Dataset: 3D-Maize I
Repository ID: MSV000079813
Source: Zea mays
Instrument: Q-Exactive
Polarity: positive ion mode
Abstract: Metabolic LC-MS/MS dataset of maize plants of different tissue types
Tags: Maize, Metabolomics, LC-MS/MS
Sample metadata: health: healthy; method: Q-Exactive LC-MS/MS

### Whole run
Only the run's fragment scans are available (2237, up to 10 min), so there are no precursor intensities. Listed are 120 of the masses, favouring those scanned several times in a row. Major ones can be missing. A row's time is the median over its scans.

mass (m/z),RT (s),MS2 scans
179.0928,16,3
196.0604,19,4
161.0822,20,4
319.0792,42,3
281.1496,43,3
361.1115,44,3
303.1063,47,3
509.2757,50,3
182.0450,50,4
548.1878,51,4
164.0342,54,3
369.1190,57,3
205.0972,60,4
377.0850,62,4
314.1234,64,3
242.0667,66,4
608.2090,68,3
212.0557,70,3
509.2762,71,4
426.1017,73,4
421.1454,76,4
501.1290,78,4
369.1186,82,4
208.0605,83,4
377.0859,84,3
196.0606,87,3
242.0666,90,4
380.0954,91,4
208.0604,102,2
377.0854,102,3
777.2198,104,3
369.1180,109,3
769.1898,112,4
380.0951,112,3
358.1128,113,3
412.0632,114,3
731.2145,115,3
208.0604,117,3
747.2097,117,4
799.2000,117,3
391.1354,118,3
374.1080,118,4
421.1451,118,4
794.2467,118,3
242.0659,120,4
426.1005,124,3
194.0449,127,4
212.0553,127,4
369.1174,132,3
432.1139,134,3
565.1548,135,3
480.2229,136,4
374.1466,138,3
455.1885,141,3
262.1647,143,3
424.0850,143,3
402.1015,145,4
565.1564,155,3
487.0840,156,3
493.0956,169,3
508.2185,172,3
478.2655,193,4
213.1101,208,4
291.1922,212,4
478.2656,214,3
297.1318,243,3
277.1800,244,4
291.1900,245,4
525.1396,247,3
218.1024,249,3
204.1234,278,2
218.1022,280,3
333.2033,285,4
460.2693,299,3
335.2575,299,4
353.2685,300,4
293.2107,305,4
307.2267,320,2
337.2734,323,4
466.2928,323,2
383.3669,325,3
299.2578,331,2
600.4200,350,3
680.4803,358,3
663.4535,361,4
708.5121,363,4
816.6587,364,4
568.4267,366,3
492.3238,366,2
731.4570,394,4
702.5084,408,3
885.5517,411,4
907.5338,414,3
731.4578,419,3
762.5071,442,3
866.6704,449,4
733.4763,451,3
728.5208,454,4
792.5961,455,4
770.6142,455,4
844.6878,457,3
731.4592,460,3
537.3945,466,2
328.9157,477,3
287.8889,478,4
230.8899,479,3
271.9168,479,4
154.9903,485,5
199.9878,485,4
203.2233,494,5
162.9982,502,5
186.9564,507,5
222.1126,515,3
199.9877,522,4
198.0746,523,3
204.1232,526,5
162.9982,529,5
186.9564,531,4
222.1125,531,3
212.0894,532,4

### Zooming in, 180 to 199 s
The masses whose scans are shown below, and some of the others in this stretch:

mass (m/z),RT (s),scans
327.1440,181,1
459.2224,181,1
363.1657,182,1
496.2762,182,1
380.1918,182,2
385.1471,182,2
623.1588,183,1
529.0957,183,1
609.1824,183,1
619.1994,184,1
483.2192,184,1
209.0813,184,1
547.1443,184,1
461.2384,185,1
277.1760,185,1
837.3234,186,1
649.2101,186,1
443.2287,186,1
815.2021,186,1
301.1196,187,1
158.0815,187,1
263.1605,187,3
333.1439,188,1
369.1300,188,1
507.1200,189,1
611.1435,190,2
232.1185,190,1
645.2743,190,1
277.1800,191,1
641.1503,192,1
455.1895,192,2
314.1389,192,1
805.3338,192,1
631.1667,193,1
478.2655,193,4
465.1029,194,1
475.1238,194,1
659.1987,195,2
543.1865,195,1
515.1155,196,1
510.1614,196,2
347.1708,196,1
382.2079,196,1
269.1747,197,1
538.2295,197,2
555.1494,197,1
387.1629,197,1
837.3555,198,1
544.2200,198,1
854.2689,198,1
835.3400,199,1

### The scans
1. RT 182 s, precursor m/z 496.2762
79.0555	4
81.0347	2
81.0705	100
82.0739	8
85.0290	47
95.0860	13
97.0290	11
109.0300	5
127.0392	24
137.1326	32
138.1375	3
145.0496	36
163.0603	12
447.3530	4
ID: [M+NH4]+ of C22H38O11; a weak lead is Jasminoside N, CC(C)=CCCC(C)=CCOC1OC(COC2OC(CO)C(O)C(O)C2O)C(O)C(O)C1O or something close to it. (p = 0.51).
Ranked candidates for C22H38O11 [M+NH4]+:
- 0.12 Jasminoside N, CC(C)=CCCC(C)=CCOC1OC(COC2OC(CO)C(O)C(O)C2O)C(O)C(O)C1O
- 0.09 C=CC(C)(CCC=C(C)C)OC1OC(CO)C(OC2OC(CO)C(O)C(O)C2O)C(O)C1O
- 0.06 CC(C)=CCCC(C)=CCOC1OC(CO)C(OC2OC(CO)C(O)C(O)C2O)C(O)C1O
- 0.03 C=CC(C)(CCC=C(C)C)OC1OC(COC2OC(CO)C(O)C(O)C2O)C(O)C(O)C1O (in silico)
- 0.70 not listed
Peaks:
- m/z 81.0705 C6H9+
- m/z 85.0290 C4H5O2+
- m/z 95.0860 C7H11+
- m/z 97.0290 C5H5O2+
- m/z 127.0392 C6H7O3+
- m/z 137.1326 C10H17+
- m/z 145.0496 C6H9O4+
- m/z 163.0603 C6H11O5+

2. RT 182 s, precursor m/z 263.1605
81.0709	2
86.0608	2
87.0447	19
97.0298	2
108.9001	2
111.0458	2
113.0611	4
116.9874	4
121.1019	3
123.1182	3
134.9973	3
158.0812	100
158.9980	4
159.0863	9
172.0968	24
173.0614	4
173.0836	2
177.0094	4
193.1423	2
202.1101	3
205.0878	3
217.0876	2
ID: Ion formula probably C11H23N2O5+. (p = 0.80).
Ranked candidates:
- 0.06 NCCOCCOCCNC(=O)CCCC(=O)O as [M+H]+
- 0.06 2-(butanoylamino)-5-ethoxy-5-oxopentanoic acid, CCCC(=O)NC(CCC(=O)OCC)C(=O)O as [M+NH4]+
- 0.88 not listed
Peaks:
- m/z 87.0447 C4H7O2+
- m/z 158.0812 C7H12NO3+
- m/z 172.0968 C8H14NO3+

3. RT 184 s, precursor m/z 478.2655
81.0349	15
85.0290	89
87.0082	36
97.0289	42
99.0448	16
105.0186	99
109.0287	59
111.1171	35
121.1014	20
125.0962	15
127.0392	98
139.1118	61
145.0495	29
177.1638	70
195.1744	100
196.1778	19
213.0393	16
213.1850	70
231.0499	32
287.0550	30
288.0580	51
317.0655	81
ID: C22H40NO10+; most likely C22H36O10 as [M+NH4]+. No structure assigned. (p = 0.96).
Peaks:
- m/z 85.0290 C4H5O2+
- m/z 87.0082 C3H3O3+
- m/z 97.0289 C5H5O2+
- m/z 99.0448 C5H7O2+
- m/z 105.0186 C3H5O4+
- m/z 109.0287 C6H5O2+
- m/z 111.1171 C8H15+
- m/z 121.1014 C9H13+
- m/z 125.0962 C8H13O+
- m/z 127.0392 C6H7O3+
- m/z 139.1118 C9H15O+
- m/z 145.0495 C6H9O4+
- m/z 177.1638 C13H21+
- m/z 195.1744 C13H23O+
- m/z 213.0393 C9H9O6+
- m/z 213.1850 C13H25O2+
- m/z 231.0499 C9H11O7+

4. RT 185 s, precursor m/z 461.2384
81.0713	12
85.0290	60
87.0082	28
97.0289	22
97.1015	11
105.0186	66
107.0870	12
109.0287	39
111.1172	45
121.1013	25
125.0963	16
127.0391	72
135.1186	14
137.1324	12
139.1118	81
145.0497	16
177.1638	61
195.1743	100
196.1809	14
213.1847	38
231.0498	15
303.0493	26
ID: C22H37O10+; most likely C22H36O10 as [M+H]+. No structure assigned. (p = 0.96).
Ranked candidates for C22H36O10 [M+H]+:
- 0.10 CC(CCC1C(C)CC(=O)CC1(C)C)OC1OC(COC(=O)CC(=O)O)C(O)C(O)C1O (in silico)
- 0.90 not listed
Peaks:
- m/z 85.0290 C4H5O2+
- m/z 87.0082 C3H3O3+
- m/z 97.0289 C5H5O2+
- m/z 97.1015 C7H13+
- m/z 105.0186 C3H5O4+
- m/z 109.0287 C6H5O2+
- m/z 111.1172 C8H15+
- m/z 121.1013 C9H13+
- m/z 125.0963 C8H13O+
- m/z 127.0391 C6H7O3+
- m/z 137.1324 C10H17+
- m/z 139.1118 C9H15O+
- m/z 145.0497 C6H9O4+
- m/z 177.1638 C13H21+
- m/z 195.1743 C13H23O+
- m/z 213.1847 C13H25O2+
- m/z 231.0498 C9H11O7+

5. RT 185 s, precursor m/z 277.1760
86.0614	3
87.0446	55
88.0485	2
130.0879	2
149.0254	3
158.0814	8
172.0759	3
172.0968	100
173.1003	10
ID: Ion formula probably C12H25N2O5+. (p = 0.90).
Peaks:
- m/z 87.0446 C4H7O2+
- m/z 158.0814 C7H12NO3+
- m/z 172.0968 C8H14NO3+

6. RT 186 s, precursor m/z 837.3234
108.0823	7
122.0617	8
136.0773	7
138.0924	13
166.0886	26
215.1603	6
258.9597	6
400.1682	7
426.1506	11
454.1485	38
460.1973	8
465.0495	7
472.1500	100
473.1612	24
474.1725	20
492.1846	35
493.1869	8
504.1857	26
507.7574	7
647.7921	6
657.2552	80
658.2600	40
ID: C41H49N4O15+; most likely C41H48N4O15 as [M+H]+. No structure assigned. (p = 0.78).
Peaks:
- m/z 138.0924 C8H12NO+
- m/z 460.1973 C24H30NO8+
- m/z 472.1500 C26H22N3O6+
- m/z 492.1846 C19H30N3O12+

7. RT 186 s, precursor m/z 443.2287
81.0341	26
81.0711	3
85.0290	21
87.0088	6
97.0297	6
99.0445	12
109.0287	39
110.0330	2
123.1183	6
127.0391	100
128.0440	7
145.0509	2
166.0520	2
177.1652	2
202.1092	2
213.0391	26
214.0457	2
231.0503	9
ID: Elutes with scan 1, and the two masses fit one molecule, C22H38O11, as [M+NH4]+ there and [M+H-2H2O]+ here. The ion is then C22H35O9+.
Peaks:
- m/z 81.0341 C5H5O+
- m/z 85.0290 C4H5O2+
- m/z 87.0088 C3H3O3+
- m/z 99.0445 C5H7O2+
- m/z 109.0287 C6H5O2+
- m/z 127.0391 C6H7O3+
- m/z 213.0391 C9H9O6+
- m/z 231.0503 C9H11O7+

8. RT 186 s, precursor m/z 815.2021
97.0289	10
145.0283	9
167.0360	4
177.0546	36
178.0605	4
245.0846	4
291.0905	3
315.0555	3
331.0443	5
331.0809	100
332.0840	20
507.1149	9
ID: [M+H]+ of C38H38O20: COc1cc(-c2cc(=O)c3c(O)cc(OC4OC(C(=O)O)C(O)C(O)C4OC4OC(COC(=O)C=Cc5ccc(O)cc5)C(O)C(O)C4O)cc3o2)cc(OC)c1O, or an isomer much like it. (p = 0.92). Class: Flavonoids.
Peaks:
- m/z 97.0289 C5H5O2+
- m/z 145.0283 C9H5O2+
- m/z 177.0546 C10H9O3+
- m/z 331.0443 C16H11O8+
- m/z 331.0809 C17H15O7+
- m/z 507.1149 C23H23O13+

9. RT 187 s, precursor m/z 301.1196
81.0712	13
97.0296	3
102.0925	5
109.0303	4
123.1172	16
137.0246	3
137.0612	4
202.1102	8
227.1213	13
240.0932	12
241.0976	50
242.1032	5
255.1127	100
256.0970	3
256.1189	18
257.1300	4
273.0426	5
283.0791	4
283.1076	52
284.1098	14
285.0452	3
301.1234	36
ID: Ion formula C16H17N2O4+; adduct and structure open. May be an in-source fragment. (p = 0.95).
Peaks:
- m/z 241.0976 C14H13N2O2+
- m/z 255.1127 C15H15N2O2+
- m/z 283.1076 C16H15N2O3+

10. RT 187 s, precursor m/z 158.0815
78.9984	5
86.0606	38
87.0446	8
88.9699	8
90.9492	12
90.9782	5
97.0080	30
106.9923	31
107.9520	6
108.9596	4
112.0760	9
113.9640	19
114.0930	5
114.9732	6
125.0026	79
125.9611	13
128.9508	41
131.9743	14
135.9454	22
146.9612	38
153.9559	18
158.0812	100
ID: Ion formula C7H12NO3+; adduct and structure open. Another ion of the same compound would help confirm this. Some main peaks are unassigned, so the spectrum may be mixed.

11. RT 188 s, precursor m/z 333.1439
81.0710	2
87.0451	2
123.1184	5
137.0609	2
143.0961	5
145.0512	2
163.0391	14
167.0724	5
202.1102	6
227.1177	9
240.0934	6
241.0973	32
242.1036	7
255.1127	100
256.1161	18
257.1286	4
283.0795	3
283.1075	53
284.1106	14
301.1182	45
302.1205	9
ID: C17H21N2O5+; most likely C17H20N2O5 as [M+H]+. No structure assigned. (p = 0.93).
Peaks:
- m/z 163.0391 C9H7O3+
- m/z 227.1177 C14H15N2O+
- m/z 241.0973 C14H13N2O2+
- m/z 255.1127 C15H15N2O2+
- m/z 283.1075 C16H15N2O3+
- m/z 301.1182 C16H17N2O4+

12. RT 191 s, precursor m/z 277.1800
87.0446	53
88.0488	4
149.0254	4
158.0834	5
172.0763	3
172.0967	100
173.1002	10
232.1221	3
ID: Ion formula C17H25O3+; adduct and structure open. May be an in-source fragment. Some main peaks are unassigned, so the spectrum may be mixed.

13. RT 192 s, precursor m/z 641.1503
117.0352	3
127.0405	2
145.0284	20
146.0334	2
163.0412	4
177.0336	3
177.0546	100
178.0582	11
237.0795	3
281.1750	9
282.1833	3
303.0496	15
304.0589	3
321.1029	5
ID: [M+H]+ of C31H28O15; a weak lead is Quercetin-3-O-(6"-feruloyl)-.beta.-galactopyranoside, COc1cc(C=CC(=O)OCC2OC(Oc3c(-c4ccc(O)c(O)c4)oc4cc(O)cc(O)c4c3=O)C(O)C(O)C2O)ccc1O or something close to it. (p = 0.52). Class: Flavonoids.
Ranked candidates for C31H28O15 [M+H]+:
- 0.15 Quercetin-3-O-(6"-feruloyl)-.beta.-galactopyranoside, COc1cc(C=CC(=O)OCC2OC(Oc3c(-c4ccc(O)c(O)c4)oc4cc(O)cc(O)c4c3=O)C(O)C(O)C2O)ccc1O
- 0.85 not listed
Peaks:
- m/z 145.0284 C9H5O2+
- m/z 177.0546 C10H9O3+
- m/z 303.0496 C15H11O7+

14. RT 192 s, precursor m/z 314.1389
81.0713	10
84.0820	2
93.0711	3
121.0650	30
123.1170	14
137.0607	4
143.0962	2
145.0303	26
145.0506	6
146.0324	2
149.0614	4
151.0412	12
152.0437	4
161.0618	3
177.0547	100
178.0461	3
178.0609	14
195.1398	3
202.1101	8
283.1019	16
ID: Likely feruloyltyramine, COc1cc(C=CC(=O)NCCc2ccc(O)cc2)ccc1O (C18H19NO4, [M+H]+). A better scan would help confirm this. (p = 0.86).
Ranked candidates for C18H19NO4 [M+H]+:
- 0.86 feruloyltyramine, COc1cc(C=CC(=O)NCCc2ccc(O)cc2)ccc1O
- 0.14 not listed
Peaks:
- m/z 121.0650 C8H9O+
- m/z 123.1170 C9H15+
- m/z 145.0506 C6H9O4+
- m/z 177.0547 C10H9O3+ feruloyl acylium

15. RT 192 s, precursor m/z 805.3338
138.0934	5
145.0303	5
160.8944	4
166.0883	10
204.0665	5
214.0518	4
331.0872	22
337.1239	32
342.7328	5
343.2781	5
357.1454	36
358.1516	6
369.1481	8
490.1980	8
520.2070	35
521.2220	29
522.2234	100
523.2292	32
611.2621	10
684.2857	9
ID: C41H49N4O13+; most likely C41H48N4O13 as [M+H]+. No structure assigned. (p = 0.85). Class: Tetrapyrroles and derivatives. A better scan would help confirm this.
Peaks:
- m/z 204.0665 C11H10NO3+
- m/z 357.1454 C19H21N2O5+
- m/z 490.1980 C27H28N3O6+
- m/z 522.2234 C28H32N3O7+
- m/z 611.2621 C32H39N2O10+

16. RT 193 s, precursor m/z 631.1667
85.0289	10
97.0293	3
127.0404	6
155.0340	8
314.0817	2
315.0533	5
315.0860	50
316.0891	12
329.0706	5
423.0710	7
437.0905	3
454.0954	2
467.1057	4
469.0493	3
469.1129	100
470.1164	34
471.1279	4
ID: Ion formula probably C30H31O15+. (p = 0.67).
Peaks:
- m/z 85.0289 C4H5O2+
- m/z 155.0340 C7H7O4+
- m/z 315.0860 C17H15O6+
- m/z 329.0706 C10H17O12+
- m/z 423.0710 C22H15O9+
- m/z 467.1057 C17H23O15+
- m/z 469.1129 C24H21O10+
- m/z 471.1279 C24H23O10+

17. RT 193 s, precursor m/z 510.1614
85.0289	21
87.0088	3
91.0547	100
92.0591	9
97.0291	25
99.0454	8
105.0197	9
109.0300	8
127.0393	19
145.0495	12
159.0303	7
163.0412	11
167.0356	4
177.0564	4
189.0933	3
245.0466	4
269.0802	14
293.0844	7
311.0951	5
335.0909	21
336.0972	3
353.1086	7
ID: C23H28NO12+; most likely C23H24O12 as [M+NH4]+. No structure assigned. (p = 0.98). Class: Organooxygen compounds.
Peaks:
- m/z 85.0289 C4H5O2+
- m/z 91.0547 C7H7+
- m/z 97.0291 C5H5O2+
- m/z 127.0393 C6H7O3+
- m/z 145.0495 C6H9O4+
- m/z 269.0802 C16H13O4+
- m/z 335.0909 C20H15O5+
- m/z 353.1086 C13H21O11+

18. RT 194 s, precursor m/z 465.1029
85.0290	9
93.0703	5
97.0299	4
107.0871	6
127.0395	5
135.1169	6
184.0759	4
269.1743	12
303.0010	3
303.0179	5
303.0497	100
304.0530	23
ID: Neutral losses: C6H10O5 to 303.0497. Fragments with one fitting formula: 135.1169 C10H15+, 85.0290 C4H5O2+. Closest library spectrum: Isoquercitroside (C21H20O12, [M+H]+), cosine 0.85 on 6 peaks; too weak to name it.

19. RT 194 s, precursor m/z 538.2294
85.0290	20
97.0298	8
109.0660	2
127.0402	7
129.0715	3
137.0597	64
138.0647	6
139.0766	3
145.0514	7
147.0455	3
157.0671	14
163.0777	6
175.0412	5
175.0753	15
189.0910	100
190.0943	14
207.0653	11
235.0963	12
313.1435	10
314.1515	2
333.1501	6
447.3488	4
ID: C26H36NO11+; most likely C26H32O11 as [M+NH4]+. No structure assigned. (p = 0.72).
Ranked candidates for C26H32O11 [M+NH4]+:
- 0.19 Symplocosin, COc1cc(C2OCC3C(c4ccc(OC5OC(CO)C(O)C(O)C5O)c(OC)c4)OCC23)ccc1O
- 0.11 Matairesinoside, COc1cc(CC2COC(=O)C2Cc2ccc(OC3OC(CO)C(O)C(O)C3O)c(OC)c2)ccc1O
- 0.05 Styraxlignolide d, COc1cc(CC2C(=O)OCC2Cc2ccc(OC3OC(CO)C(O)C(O)C3O)c(OC)c2)ccc1O
- 0.65 not listed
Peaks:
- m/z 85.0290 C4H5O2+
- m/z 127.0402 C6H7O3+
- m/z 137.0597 C8H9O2+
- m/z 175.0753 C11H11O2+
- m/z 189.0910 C12H13O2+
- m/z 207.0653 C11H11O4+
- m/z 235.0963 C13H15O4+
- m/z 313.1435 C19H21O4+

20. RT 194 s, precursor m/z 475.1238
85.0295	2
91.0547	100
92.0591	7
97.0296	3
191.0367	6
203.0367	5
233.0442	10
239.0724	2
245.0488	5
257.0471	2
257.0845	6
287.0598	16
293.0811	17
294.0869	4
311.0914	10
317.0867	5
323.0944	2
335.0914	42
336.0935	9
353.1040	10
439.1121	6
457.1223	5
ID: Ion formula probably C23H23O11+. (p = 0.83).
Peaks:
- m/z 91.0547 C7H7+
- m/z 233.0442 C12H9O5+
- m/z 293.0811 C18H13O4+
- m/z 311.0914 C18H15O5+
- m/z 317.0867 C13H17O9+
- m/z 335.0914 C20H15O5+
- m/z 353.1040 C20H17O6+

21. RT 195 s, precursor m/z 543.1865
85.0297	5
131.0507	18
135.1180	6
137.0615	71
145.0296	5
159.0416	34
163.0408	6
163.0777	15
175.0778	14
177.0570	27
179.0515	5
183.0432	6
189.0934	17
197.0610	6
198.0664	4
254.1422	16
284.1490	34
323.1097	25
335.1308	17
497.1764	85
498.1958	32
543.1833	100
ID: Appears at about the same time as scan 19, and together they fit one molecule, C26H32O11, as [M+NH4]+ there and [M+Na]+ here. That would make the ion C26H32NaO11+.

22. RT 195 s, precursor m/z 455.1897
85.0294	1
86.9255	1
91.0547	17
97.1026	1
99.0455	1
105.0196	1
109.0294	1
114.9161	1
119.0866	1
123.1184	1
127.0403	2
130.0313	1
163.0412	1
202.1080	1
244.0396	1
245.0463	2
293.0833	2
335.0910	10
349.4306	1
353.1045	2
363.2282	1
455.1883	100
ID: [M+Na]+ of C20H32O10; best candidate, uncertain: 1,4,7,14,17,20-hexaoxacyclohexacosane-8,13,21,26-tetrone, O=C1CCCCC(=O)OCCOCCOC(=O)CCCCC(=O)OCCOCCO1. Another ion of the same compound would help confirm this. (p = 0.61).
Peaks:
- m/z 85.0294 C4H5O2+
- m/z 91.0547 C7H7+
- m/z 109.0294 C6H5O2+
- m/z 119.0866 C9H11+
- m/z 455.1883 C20H32NaO10+ (precursor)

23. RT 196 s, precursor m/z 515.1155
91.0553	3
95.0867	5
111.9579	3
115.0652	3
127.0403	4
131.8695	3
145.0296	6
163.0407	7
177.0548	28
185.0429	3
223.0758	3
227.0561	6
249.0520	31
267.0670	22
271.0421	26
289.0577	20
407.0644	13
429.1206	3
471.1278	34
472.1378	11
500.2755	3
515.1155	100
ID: Comes out with scan 17, and together they fit one molecule, C23H24O12, as [M+NH4]+ there and [M+Na]+ here. So this ion is probably C23H24NaO12+.
Ranked candidates for C23H24O12 [M+Na]+:
- 0.16 O=C(O)CC(=O)OCC1OC(Oc2cccc(O)c2C(=O)OCc2ccccc2)C(O)C(O)C1O (in silico)
- 0.84 not listed
Peaks:
- m/z 91.0553 C7H7+
- m/z 95.0867 C7H11+
- m/z 145.0296 C9H5O2+
- m/z 177.0548 C10H9O3+
- m/z 185.0429 C6H10NaO5+
- m/z 223.0758 C15H11O2+
- m/z 227.0561 C10H11O6+
- m/z 249.0520 C14H10NaO3+
- m/z 267.0670 C16H11O4+
- m/z 271.0421 C9H12NaO8+
- m/z 429.1206 C22H21O9+
- m/z 471.1278 C22H24NaO10+
- m/z 515.1155 C23H24NaO12+ (precursor)

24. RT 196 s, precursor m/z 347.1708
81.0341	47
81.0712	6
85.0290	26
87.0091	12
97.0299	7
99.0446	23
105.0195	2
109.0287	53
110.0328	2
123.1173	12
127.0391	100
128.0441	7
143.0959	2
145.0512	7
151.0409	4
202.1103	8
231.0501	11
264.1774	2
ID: Fragments with one fitting formula: 145.0512 C7H5N4+, 123.1173 C9H15+, 109.0287 C6H5O2+, 99.0446 C5H7O2+, 85.0290 C4H5O2+, 81.0341 C5H5O+. Ranked ion formulas (unconfirmed): C17H23N4O4+ 0.24.

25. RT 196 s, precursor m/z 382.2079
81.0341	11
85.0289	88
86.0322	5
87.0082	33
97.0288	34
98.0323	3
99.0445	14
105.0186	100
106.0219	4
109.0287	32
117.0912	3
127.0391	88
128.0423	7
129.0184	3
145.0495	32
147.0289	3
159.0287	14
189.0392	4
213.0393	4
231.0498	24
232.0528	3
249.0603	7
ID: C16H32NO9+; most likely C16H28O9 as [M+NH4]+. No structure assigned. (p = 1.00).
Peaks:
- m/z 81.0341 C5H5O+
- m/z 85.0289 C4H5O2+
- m/z 87.0082 C3H3O3+
- m/z 97.0288 C5H5O2+
- m/z 99.0445 C5H7O2+
- m/z 105.0186 C3H5O4+
- m/z 109.0287 C6H5O2+
- m/z 127.0391 C6H7O3+
- m/z 145.0495 C6H9O4+
- m/z 159.0287 C6H7O5+
- m/z 189.0392 C7H9O6+

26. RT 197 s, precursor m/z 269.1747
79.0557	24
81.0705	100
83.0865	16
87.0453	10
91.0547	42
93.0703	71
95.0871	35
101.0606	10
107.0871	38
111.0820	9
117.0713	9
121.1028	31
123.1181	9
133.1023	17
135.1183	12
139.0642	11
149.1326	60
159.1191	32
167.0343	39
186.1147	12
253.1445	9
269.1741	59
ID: Ion formula probably C15H25O4+. A better scan would help confirm this. (p = 0.75).
Peaks:
- m/z 81.0705 C6H9+
- m/z 83.0865 C6H11+
- m/z 91.0547 C7H7+
- m/z 93.0703 C7H9+
- m/z 101.0606 C5H9O2+
- m/z 123.1181 C9H15+
- m/z 133.1023 C10H13+
- m/z 149.1326 C11H17+
- m/z 253.1445 C14H21O4+
- m/z 269.1741 C15H25O4+ (precursor)

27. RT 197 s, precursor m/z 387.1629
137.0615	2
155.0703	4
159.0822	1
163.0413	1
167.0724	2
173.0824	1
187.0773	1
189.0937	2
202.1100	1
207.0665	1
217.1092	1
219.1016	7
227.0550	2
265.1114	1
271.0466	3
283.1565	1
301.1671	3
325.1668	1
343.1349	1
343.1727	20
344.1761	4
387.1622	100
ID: Elutes with scan 25, and the two masses fit one molecule, C16H28O9, as [M+NH4]+ there and [M+Na]+ here. So this ion is probably C16H28NaO9+.
Peaks:
- m/z 155.0703 C8H11O3+
- m/z 219.1016 C13H15O3+
- m/z 343.1727 C15H28NaO7+
- m/z 387.1622 C16H28NaO9+ (precursor)

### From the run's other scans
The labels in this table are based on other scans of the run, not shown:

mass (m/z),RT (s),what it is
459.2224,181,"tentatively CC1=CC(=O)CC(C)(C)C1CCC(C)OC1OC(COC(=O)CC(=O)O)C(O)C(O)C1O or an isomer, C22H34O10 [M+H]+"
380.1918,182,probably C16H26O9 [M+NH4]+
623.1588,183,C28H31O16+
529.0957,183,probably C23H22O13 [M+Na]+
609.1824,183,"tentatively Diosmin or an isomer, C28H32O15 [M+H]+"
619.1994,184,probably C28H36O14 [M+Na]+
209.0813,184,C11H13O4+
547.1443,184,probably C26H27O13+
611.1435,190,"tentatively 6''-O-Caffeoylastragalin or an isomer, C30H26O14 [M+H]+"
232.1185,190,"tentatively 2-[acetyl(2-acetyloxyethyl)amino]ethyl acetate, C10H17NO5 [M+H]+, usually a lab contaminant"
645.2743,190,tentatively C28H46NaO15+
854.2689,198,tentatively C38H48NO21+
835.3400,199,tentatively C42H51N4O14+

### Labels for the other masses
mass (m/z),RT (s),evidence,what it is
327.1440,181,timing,probably [M+H-2H2O]+ of the molecule that gives 380.1918 (C16H26O9)
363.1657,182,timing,probably [M+H]+ of the molecule that gives 380.1918 (C16H26O9)
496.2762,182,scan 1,"tentatively Jasminoside N or an isomer, C22H38O11 [M+NH4]+"
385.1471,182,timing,probably [M+Na]+ of the molecule that gives 380.1918 (C16H26O9)
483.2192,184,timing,probably [M+Na]+ of the molecule that gives 461.2384 (C22H36O10)
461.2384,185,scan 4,probably C22H36O10 [M+H]+
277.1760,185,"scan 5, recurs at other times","tentatively C12H25N2O5+ (perhaps background, or a peak's tail)"
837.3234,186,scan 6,probably C41H48N4O15 [M+H]+
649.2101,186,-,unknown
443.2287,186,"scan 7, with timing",probably [M+H-2H2O]+ of the molecule that gives 496.2762 (tentatively Jasminoside N or an isomer)
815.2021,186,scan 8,"COc1cc(-c2cc(=O)c3c(O)cc(OC4OC(C(=O)O)C(O)C(O)C4OC4OC(COC(=O)C=Cc5ccc(O)cc5)C(O)C(O)C4O)cc3o2)cc(OC)c1O or an isomer, C38H38O20 [M+H]+"
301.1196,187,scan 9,probably C16H17N2O4+
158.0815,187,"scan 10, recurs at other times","probably C7H12NO3+ (the spectrum may be mixed) (perhaps background, or a peak's tail)"
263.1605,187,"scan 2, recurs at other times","tentatively C11H23N2O5+ (perhaps background, or a peak's tail)"
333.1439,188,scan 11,probably C17H20N2O5 [M+H]+
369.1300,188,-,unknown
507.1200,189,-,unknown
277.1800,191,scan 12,probably C17H25O3+ (the spectrum may be mixed)
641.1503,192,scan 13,"tentatively Quercetin-3-O-(6""-feruloyl)-.beta.-galactopyranoside or an isomer, C31H28O15 [M+H]+"
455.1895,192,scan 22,"tentatively 1,4,7,14,17,20-hexaoxacyclohexacosane-8,13,21,26-tetrone, C20H32O10 [M+Na]+, usually a lab contaminant"
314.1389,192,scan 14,"likely feruloyltyramine, C18H19NO4 [M+H]+"
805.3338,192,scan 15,probably C41H48N4O13 [M+H]+
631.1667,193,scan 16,tentatively C30H31O15+
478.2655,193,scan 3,probably C22H36O10 [M+NH4]+
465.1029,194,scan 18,unknown
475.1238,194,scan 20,tentatively C23H23O11+
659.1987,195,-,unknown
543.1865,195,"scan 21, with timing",probably [M+Na]+ of the molecule that gives 538.2295 (C26H32O11)
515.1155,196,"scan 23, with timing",probably [M+Na]+ of the molecule that gives 510.1614 (C23H24O12)
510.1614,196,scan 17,probably C23H24O12 [M+NH4]+
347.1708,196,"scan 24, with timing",probably [M+H-H2O]+ of the molecule that gives 382.2079 (C16H28O9)
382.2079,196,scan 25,probably C16H28O9 [M+NH4]+
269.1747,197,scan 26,tentatively C15H25O4+
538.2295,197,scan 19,probably C26H32O11 [M+NH4]+
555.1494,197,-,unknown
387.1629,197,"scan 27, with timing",probably [M+Na]+ of the molecule that gives 382.2079 (C16H28O9)
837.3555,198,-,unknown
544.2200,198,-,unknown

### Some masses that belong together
- At 182 s, 2 masses probably come from one molecule, tentatively Jasminoside N or an isomer (C22H38O11): 496.2762 [M+NH4]+ and 443.2287 [M+H-2H2O]+.
- At 182 s, 4 masses probably come from one molecule, C16H26O9: 380.1918 [M+NH4]+, 363.1657 [M+H]+, 385.1471 [M+Na]+ and 327.1440 [M+H-2H2O]+.
- At 185 s, 2 masses probably come from one molecule, C22H36O10: 461.2384 [M+H]+ and 483.2192 [M+Na]+.
- At 196 s, 2 masses probably come from one molecule, C23H24O12: 510.1614 [M+NH4]+ and 515.1155 [M+Na]+.
- At 196 s, 3 masses probably come from one molecule, C16H28O9: 382.2079 [M+NH4]+, 387.1629 [M+Na]+ and 347.1708 [M+H-H2O]+.
- At 197 s, 2 masses probably come from one molecule, C26H32O11: 538.2295 [M+NH4]+ and 543.1865 [M+Na]+.